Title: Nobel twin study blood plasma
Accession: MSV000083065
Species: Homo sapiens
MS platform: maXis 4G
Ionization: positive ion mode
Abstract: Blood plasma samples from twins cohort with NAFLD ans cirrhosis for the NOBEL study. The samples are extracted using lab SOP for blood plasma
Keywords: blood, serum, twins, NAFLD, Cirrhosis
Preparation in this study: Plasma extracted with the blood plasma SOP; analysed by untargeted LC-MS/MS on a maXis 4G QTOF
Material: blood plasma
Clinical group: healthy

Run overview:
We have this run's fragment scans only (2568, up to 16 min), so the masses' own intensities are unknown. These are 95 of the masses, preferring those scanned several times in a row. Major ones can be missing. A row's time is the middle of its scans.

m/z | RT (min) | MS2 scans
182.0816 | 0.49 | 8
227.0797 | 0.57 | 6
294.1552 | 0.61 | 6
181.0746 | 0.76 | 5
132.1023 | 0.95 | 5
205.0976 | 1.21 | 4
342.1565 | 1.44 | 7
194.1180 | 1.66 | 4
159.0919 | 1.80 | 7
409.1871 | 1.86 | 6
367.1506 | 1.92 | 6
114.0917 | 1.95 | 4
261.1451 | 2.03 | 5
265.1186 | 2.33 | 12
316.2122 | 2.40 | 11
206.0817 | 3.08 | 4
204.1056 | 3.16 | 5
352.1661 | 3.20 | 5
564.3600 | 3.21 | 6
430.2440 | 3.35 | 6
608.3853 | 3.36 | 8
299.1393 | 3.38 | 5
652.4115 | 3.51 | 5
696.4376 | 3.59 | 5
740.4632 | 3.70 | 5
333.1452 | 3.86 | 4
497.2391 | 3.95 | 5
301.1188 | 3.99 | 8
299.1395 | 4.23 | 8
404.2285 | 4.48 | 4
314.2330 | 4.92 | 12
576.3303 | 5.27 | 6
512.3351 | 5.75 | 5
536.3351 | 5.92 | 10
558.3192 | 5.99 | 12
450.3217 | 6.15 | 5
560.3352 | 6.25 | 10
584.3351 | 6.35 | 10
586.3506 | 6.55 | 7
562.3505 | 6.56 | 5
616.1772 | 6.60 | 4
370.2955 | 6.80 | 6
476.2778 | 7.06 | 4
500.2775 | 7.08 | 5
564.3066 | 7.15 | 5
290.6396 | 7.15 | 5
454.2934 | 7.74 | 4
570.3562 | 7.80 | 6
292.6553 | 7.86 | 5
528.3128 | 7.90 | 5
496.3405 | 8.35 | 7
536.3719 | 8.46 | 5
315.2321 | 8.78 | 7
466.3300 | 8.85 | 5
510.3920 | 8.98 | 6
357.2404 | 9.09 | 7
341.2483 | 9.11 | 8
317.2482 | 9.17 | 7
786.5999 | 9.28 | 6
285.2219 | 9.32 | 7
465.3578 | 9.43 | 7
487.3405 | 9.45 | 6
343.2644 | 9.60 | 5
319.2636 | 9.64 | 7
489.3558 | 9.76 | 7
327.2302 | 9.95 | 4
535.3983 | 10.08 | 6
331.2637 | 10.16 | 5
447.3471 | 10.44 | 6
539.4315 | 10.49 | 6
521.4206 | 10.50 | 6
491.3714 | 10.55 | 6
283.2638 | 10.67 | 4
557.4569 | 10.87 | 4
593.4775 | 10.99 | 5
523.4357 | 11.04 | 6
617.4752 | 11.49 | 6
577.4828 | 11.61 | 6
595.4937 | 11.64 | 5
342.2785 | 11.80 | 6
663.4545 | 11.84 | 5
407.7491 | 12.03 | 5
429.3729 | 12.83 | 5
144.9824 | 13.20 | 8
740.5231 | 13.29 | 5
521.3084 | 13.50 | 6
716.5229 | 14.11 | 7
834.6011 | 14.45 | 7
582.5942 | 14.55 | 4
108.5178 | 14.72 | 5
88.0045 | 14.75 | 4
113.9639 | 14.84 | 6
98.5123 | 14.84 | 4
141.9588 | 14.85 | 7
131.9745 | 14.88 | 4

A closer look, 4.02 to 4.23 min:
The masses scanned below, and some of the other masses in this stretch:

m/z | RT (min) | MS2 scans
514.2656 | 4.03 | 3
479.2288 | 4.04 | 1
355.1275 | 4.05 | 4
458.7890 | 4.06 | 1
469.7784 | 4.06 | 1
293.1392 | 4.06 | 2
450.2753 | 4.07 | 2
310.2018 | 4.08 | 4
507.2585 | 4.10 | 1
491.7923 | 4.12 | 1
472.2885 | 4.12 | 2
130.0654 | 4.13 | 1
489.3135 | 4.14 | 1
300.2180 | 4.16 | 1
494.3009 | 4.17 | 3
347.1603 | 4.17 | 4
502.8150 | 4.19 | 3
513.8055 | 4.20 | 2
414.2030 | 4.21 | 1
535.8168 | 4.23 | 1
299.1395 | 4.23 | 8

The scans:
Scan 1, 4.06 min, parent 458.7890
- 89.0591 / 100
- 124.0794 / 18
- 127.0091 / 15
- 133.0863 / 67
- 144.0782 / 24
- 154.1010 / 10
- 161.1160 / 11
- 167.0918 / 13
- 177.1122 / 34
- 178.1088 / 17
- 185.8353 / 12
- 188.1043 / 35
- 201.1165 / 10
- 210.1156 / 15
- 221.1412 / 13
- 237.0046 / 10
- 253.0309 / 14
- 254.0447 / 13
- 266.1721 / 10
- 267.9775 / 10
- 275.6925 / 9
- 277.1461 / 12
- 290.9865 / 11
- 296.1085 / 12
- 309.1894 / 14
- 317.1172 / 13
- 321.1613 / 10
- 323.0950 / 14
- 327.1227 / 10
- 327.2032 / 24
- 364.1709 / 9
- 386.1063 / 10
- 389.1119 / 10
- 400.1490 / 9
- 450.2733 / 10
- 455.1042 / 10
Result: Small ions: 167.0918 C6H15O5+, 133.0863 C6H13O3+. Commonly read as 133.0863 (polyethylene glycol unit), though other structures fit.

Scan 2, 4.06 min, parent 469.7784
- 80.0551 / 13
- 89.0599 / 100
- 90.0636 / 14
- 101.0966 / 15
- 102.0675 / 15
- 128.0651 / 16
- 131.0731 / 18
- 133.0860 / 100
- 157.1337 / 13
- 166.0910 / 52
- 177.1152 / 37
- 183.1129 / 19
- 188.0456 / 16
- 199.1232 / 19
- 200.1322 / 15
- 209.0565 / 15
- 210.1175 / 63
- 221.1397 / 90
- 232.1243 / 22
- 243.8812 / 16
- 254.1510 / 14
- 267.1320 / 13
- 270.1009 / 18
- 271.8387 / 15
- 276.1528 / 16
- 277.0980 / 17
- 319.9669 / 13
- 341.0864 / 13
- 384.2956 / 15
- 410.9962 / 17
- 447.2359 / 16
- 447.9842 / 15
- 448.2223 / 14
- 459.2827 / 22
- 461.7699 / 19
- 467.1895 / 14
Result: Small ions: 157.1337 C8H17N2O+, 133.0860 C6H13O3+, 101.0966 C6H13O+, 89.0599 C4H9O2+. Commonly read as 133.0860 (polyethylene glycol unit), 89.0599 (polyethylene glycol unit), though other structures fit.

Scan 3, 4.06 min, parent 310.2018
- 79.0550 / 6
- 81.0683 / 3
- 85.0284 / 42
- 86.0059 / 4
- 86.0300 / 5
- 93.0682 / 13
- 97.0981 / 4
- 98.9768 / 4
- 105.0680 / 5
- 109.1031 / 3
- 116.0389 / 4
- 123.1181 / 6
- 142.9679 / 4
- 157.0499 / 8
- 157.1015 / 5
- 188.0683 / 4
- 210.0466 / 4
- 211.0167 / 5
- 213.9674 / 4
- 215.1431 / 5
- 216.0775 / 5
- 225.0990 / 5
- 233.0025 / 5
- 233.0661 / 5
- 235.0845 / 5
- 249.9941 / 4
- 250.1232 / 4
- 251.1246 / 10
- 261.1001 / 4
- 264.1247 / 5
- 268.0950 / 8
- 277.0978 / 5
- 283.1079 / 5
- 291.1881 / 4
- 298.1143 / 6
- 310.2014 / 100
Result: Ion formula C17H28NO4+; adduct and structure open.

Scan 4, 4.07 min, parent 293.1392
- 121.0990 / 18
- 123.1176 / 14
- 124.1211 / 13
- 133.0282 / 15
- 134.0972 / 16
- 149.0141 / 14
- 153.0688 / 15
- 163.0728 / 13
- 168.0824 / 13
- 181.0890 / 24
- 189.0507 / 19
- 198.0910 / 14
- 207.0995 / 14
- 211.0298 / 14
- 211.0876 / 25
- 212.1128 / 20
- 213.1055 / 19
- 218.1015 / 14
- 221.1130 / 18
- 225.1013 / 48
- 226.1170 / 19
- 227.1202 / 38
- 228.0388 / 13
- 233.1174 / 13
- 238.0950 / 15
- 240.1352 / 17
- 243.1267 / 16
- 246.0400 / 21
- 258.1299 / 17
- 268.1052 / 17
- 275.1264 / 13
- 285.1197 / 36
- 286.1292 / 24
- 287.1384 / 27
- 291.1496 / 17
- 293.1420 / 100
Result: Neutral losses: C2H4O2 to 233.1174. Small ions: 134.0972 C9H12N+, 123.1176 C9H15+.

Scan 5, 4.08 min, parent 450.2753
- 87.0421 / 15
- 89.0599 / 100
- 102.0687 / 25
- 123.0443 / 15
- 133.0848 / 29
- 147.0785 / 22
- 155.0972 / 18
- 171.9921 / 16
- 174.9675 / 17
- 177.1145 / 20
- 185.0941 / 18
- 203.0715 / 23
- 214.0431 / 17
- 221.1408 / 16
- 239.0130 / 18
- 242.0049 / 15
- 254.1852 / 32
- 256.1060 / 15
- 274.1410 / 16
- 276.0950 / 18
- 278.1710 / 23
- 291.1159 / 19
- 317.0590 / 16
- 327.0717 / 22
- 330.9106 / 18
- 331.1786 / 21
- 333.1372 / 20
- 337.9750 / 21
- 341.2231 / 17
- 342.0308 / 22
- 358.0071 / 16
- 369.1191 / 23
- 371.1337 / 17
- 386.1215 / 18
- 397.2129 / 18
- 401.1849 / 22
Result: Small ions: 123.0443 C7H7O2+, 89.0599 C4H9O2+. Commonly read as 89.0599 (polyethylene glycol unit), though other structures fit.

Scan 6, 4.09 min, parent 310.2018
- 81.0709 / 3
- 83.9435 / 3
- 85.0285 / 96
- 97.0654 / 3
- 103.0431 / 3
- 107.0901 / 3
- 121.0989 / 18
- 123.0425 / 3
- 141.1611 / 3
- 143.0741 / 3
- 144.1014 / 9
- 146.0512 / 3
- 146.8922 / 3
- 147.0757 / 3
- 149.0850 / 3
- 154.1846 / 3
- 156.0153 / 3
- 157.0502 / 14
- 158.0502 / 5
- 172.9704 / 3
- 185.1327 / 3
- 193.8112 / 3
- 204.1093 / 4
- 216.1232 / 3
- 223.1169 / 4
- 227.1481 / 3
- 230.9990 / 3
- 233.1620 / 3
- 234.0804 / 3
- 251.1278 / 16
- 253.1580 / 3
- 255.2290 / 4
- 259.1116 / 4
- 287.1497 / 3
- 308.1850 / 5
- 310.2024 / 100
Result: [M+H]+ of CAR 10:3, C17H27NO4 (rule-based lipid annotation).
Assigned peaks:
85.0285 C4H5O2+
144.1014 C7H14NO2+ loss of C10H14O2
157.0502 C7H9O4+ loss of C10H19N
251.1278 C14H19O4+ loss of C3H9N
310.2024 C17H28NO4+ (precursor)

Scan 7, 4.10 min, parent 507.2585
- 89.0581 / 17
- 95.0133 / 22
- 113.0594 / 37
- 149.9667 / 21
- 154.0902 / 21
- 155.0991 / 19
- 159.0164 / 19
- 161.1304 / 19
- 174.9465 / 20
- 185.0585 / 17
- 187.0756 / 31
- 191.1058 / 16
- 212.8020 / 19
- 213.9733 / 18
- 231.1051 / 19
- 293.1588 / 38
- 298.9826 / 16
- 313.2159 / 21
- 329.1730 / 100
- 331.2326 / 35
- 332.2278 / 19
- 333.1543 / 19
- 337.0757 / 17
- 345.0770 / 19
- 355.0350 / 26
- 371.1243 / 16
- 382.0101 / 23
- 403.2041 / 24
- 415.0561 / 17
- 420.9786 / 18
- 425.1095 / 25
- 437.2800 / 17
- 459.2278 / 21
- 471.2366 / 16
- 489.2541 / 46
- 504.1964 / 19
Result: Tentative composition C27H39O9+. A better scan would help confirm this. Much of the strong signal is not assigned to this ion.

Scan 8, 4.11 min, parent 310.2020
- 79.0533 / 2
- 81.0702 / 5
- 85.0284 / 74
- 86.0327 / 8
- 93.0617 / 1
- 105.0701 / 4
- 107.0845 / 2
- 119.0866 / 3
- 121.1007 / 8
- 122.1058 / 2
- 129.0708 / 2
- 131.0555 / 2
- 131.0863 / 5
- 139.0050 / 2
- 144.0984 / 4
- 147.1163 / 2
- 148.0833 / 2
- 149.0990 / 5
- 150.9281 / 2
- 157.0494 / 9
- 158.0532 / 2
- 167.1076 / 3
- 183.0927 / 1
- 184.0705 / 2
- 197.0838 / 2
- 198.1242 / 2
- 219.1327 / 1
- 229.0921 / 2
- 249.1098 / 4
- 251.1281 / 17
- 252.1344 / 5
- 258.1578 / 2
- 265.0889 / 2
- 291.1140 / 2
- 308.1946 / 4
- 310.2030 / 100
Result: Ion formula C17H28NO4+; adduct and structure open. Likely class: Fatty Acyls.
Assigned peaks:
81.0702 C6H9+
85.0284 C4H5O2+
105.0701 C8H9+
119.0866 C9H11+ loss of C8H17NO4
121.1007 C9H13+ loss of C8H15NO4
131.0863 C10H11+ loss of C7H17NO4
157.0494 C7H9O4+ loss of C10H19N
167.1076 C10H15O2+ loss of C7H13NO2
251.1281 C14H19O4+ loss of C3H9N
310.2030 C17H28NO4+ (precursor)

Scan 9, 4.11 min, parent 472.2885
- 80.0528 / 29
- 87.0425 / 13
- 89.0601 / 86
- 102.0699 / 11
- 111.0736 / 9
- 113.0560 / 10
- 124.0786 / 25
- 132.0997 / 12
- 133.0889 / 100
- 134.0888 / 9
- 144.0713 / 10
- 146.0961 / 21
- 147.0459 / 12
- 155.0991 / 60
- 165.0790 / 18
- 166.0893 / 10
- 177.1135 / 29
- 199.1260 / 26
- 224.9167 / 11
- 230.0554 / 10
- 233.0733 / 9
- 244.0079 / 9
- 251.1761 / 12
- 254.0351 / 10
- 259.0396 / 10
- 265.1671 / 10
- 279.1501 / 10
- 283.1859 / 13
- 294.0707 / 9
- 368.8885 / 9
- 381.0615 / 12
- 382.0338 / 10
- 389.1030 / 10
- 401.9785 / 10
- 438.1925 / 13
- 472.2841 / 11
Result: Small ions: 146.0961 C10H12N+, 89.0601 C4H9O2+. Commonly read as 89.0601 (polyethylene glycol unit), though other structures fit.

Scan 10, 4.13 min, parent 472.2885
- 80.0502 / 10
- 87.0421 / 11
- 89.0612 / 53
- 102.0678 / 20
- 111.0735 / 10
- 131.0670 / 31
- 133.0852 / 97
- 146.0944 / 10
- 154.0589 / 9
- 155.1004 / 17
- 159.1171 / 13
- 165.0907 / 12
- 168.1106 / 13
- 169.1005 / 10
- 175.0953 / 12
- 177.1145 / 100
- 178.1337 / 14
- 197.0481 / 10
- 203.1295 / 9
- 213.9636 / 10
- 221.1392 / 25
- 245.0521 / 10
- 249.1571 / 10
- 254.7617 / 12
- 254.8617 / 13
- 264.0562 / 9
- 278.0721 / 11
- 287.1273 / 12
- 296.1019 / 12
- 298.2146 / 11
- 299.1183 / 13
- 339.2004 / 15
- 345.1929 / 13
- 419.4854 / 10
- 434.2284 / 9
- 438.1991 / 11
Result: Tentative composition C27H39N2O5+. The selected precursor is its M+1 isotope peak.

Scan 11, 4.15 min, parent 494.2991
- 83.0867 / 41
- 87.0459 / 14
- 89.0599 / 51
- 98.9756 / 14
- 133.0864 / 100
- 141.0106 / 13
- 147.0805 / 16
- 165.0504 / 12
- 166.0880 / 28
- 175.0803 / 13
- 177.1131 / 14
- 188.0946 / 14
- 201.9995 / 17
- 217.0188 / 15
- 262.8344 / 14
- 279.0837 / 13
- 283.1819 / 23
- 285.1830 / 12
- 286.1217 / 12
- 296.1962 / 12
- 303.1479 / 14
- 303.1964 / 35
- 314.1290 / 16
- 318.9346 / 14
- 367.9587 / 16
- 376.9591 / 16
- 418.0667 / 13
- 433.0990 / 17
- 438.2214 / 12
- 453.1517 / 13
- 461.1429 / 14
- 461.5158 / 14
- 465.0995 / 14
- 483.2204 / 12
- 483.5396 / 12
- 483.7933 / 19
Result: Small ions: 133.0864 C6H13O3+, 89.0599 C4H9O2+. Commonly read as 133.0864 (polyethylene glycol unit), 89.0599 (polyethylene glycol unit), though other structures fit.

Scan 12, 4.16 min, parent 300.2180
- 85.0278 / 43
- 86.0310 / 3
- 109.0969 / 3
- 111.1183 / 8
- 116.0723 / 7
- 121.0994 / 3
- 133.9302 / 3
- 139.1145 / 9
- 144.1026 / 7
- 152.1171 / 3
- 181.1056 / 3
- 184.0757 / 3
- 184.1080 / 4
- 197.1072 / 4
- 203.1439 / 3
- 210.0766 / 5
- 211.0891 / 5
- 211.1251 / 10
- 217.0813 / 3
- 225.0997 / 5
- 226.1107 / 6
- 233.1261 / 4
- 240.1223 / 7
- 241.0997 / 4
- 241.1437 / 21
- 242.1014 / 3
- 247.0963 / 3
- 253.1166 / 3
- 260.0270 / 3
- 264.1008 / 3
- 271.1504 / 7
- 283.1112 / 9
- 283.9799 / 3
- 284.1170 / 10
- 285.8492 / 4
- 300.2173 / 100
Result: CAR 9:1, C16H29NO4, [M+H]+; acylcarnitine by its class-specific fragments.
Assigned peaks:
85.0278 C4H5O2+
144.1026 C7H14NO2+ loss of C9H16O2
203.1439 C14H19O+
241.1437 C13H21O4+ loss of C3H9N
300.2173 C16H30NO4+ (precursor)

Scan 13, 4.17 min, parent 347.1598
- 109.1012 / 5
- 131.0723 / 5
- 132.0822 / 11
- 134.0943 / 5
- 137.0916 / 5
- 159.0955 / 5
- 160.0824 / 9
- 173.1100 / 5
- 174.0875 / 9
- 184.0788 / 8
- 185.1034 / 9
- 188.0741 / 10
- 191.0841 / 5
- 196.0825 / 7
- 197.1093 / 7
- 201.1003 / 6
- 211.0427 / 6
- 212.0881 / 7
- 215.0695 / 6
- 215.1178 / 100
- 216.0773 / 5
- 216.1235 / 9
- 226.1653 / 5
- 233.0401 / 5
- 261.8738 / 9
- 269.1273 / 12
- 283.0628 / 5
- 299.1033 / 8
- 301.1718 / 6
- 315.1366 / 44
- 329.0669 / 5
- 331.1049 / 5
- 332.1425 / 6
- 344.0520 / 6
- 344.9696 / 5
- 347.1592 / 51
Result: Ion C18H23N2O5+, likely [M+H]+ of C18H22N2O5; structure open. A better scan would help confirm this.
Assigned peaks:
109.1012 C8H13+
137.0916 C4H13N2O3+
215.1178 C13H15N2O+ loss of C5H8O4
269.1273 C13H19NO5+•
299.1033 C16H15N2O4+
347.1592 C18H23N2O5+ (precursor)

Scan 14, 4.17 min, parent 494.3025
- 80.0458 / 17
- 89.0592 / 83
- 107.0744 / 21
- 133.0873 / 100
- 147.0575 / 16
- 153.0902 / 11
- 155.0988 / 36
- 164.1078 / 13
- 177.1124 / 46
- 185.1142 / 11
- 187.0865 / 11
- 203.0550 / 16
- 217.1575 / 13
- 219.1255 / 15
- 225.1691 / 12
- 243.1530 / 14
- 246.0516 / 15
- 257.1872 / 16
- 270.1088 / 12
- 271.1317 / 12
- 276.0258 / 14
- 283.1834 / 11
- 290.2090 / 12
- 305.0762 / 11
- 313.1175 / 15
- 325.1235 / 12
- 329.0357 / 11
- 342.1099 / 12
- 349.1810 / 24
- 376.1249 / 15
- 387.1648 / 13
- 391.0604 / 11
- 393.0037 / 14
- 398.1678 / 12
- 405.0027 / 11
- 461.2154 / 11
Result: Small ions: 164.1078 C10H14NO+, 89.0592 C4H9O2+. Commonly read as 89.0592 (polyethylene glycol unit), though other structures fit.

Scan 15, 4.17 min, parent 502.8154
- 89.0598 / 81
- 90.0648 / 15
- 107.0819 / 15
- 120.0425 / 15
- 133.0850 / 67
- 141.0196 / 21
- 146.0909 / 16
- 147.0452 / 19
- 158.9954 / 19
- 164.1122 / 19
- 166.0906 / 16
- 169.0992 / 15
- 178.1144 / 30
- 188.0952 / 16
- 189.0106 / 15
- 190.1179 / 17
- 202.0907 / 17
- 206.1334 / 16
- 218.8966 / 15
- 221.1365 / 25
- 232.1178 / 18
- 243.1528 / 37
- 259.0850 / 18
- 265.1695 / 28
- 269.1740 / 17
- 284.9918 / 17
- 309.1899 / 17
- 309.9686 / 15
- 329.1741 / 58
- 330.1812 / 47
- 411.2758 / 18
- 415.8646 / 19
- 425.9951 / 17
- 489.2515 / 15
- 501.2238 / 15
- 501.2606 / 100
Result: Small ions: 107.0819 C3H11N2O2+, 89.0598 C4H9O2+. Commonly read as 89.0598 (polyethylene glycol unit), though other structures fit.

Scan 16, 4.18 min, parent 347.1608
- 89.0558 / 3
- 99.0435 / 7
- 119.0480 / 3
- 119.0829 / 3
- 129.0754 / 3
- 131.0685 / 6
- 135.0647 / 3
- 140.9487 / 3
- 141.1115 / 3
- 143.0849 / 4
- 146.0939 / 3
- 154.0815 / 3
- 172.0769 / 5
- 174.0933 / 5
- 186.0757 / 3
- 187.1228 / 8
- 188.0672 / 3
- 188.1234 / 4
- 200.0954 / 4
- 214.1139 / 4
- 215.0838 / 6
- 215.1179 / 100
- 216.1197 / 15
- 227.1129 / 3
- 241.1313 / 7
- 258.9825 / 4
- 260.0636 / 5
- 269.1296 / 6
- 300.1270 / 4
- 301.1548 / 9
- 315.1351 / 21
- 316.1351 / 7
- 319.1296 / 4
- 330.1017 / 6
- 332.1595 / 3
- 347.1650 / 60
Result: Neutral losses: CH4O to 315.1351, C5H8O4 to 215.1179.

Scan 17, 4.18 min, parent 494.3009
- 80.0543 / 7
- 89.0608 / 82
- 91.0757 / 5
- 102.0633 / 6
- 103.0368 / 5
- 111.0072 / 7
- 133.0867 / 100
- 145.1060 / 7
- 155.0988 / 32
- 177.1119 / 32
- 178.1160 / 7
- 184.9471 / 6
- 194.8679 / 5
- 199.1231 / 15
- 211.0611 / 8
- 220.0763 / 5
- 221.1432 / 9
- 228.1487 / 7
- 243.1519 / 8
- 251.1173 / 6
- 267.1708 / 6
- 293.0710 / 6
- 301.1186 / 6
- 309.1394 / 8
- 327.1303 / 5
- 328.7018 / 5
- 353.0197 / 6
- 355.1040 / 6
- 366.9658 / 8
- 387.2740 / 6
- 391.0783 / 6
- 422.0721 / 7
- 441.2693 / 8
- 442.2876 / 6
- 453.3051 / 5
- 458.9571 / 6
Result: Small ions: 133.0867 C6H13O3+, 111.0072 C5H3O3+, 91.0757 C4H11O2+. Commonly read as 133.0867 (polyethylene glycol unit), though other structures fit.

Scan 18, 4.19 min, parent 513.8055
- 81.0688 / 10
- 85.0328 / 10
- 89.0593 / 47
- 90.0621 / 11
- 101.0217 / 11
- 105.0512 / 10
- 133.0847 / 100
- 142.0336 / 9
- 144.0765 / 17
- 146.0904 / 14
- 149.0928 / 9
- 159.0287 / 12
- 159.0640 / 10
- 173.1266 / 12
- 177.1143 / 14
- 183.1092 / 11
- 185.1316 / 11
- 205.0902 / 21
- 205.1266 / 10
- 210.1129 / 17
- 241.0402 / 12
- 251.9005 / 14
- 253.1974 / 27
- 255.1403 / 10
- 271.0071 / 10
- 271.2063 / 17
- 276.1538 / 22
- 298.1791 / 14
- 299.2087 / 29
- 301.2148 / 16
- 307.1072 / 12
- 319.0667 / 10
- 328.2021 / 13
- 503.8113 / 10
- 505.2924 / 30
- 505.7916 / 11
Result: Small ions: 149.0928 C5H13N2O3+, 144.0765 C5H10N3O2+, 89.0593 C4H9O2+. Commonly read as 89.0593 (polyethylene glycol unit), though other structures fit.

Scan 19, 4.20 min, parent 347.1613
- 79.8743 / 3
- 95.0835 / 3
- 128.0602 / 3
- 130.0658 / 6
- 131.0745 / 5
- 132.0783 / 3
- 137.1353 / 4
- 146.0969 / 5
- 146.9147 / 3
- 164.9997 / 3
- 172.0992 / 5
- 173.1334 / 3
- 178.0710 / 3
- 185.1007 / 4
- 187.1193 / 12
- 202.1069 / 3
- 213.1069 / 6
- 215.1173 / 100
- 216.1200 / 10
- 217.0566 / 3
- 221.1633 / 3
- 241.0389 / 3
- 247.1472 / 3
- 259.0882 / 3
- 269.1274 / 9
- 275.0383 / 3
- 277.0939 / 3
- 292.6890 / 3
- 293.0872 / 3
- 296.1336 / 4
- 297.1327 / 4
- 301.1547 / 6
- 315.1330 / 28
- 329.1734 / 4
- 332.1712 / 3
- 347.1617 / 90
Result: Ion C18H23N2O5+, likely [M+H]+ of C18H22N2O5; structure open. A better scan would help confirm this.
Assigned peaks:
130.0658 C9H8N+
146.0969 C10H12N+
215.1173 C13H15N2O+ loss of C5H8O4
301.1547 C17H21N2O3+ loss of CH2O2
347.1617 C18H23N2O5+ (precursor)

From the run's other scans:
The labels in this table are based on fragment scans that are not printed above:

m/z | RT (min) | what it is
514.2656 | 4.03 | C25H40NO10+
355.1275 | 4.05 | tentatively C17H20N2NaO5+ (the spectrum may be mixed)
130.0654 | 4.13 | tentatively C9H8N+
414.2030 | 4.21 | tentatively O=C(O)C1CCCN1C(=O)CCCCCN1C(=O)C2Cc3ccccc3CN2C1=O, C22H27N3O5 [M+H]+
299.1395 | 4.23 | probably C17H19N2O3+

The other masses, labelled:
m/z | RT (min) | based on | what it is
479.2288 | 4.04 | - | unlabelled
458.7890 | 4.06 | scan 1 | unlabelled
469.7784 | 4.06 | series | likely an ethoxylated polymer, in a series with steps of C2H4O
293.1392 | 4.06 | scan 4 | unlabelled
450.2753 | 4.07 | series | likely an ethoxylated polymer, in a series with steps of C2H4O
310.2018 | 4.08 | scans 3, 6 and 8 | CAR 10:3, C17H27NO4 [M+H]+
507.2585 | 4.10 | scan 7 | tentatively C27H39O9+ (the spectrum may be mixed)
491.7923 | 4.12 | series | likely an ethoxylated polymer, in a series with steps of C2H4O
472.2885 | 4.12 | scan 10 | perhaps an isotope peak of C27H39N2O5+, in a PEG-type series, so probably a contaminant
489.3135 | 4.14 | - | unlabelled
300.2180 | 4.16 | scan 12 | CAR 9:1, C16H29NO4 [M+H]+
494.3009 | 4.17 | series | likely an ethoxylated polymer, in a series with steps of C2H4O
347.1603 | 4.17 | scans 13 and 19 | probably C18H22N2O5 [M+H]+
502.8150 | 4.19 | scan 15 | unlabelled
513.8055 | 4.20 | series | likely an ethoxylated polymer, in a series with steps of C2H4O
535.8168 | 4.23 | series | likely an ethoxylated polymer, in a series with steps of C2H4O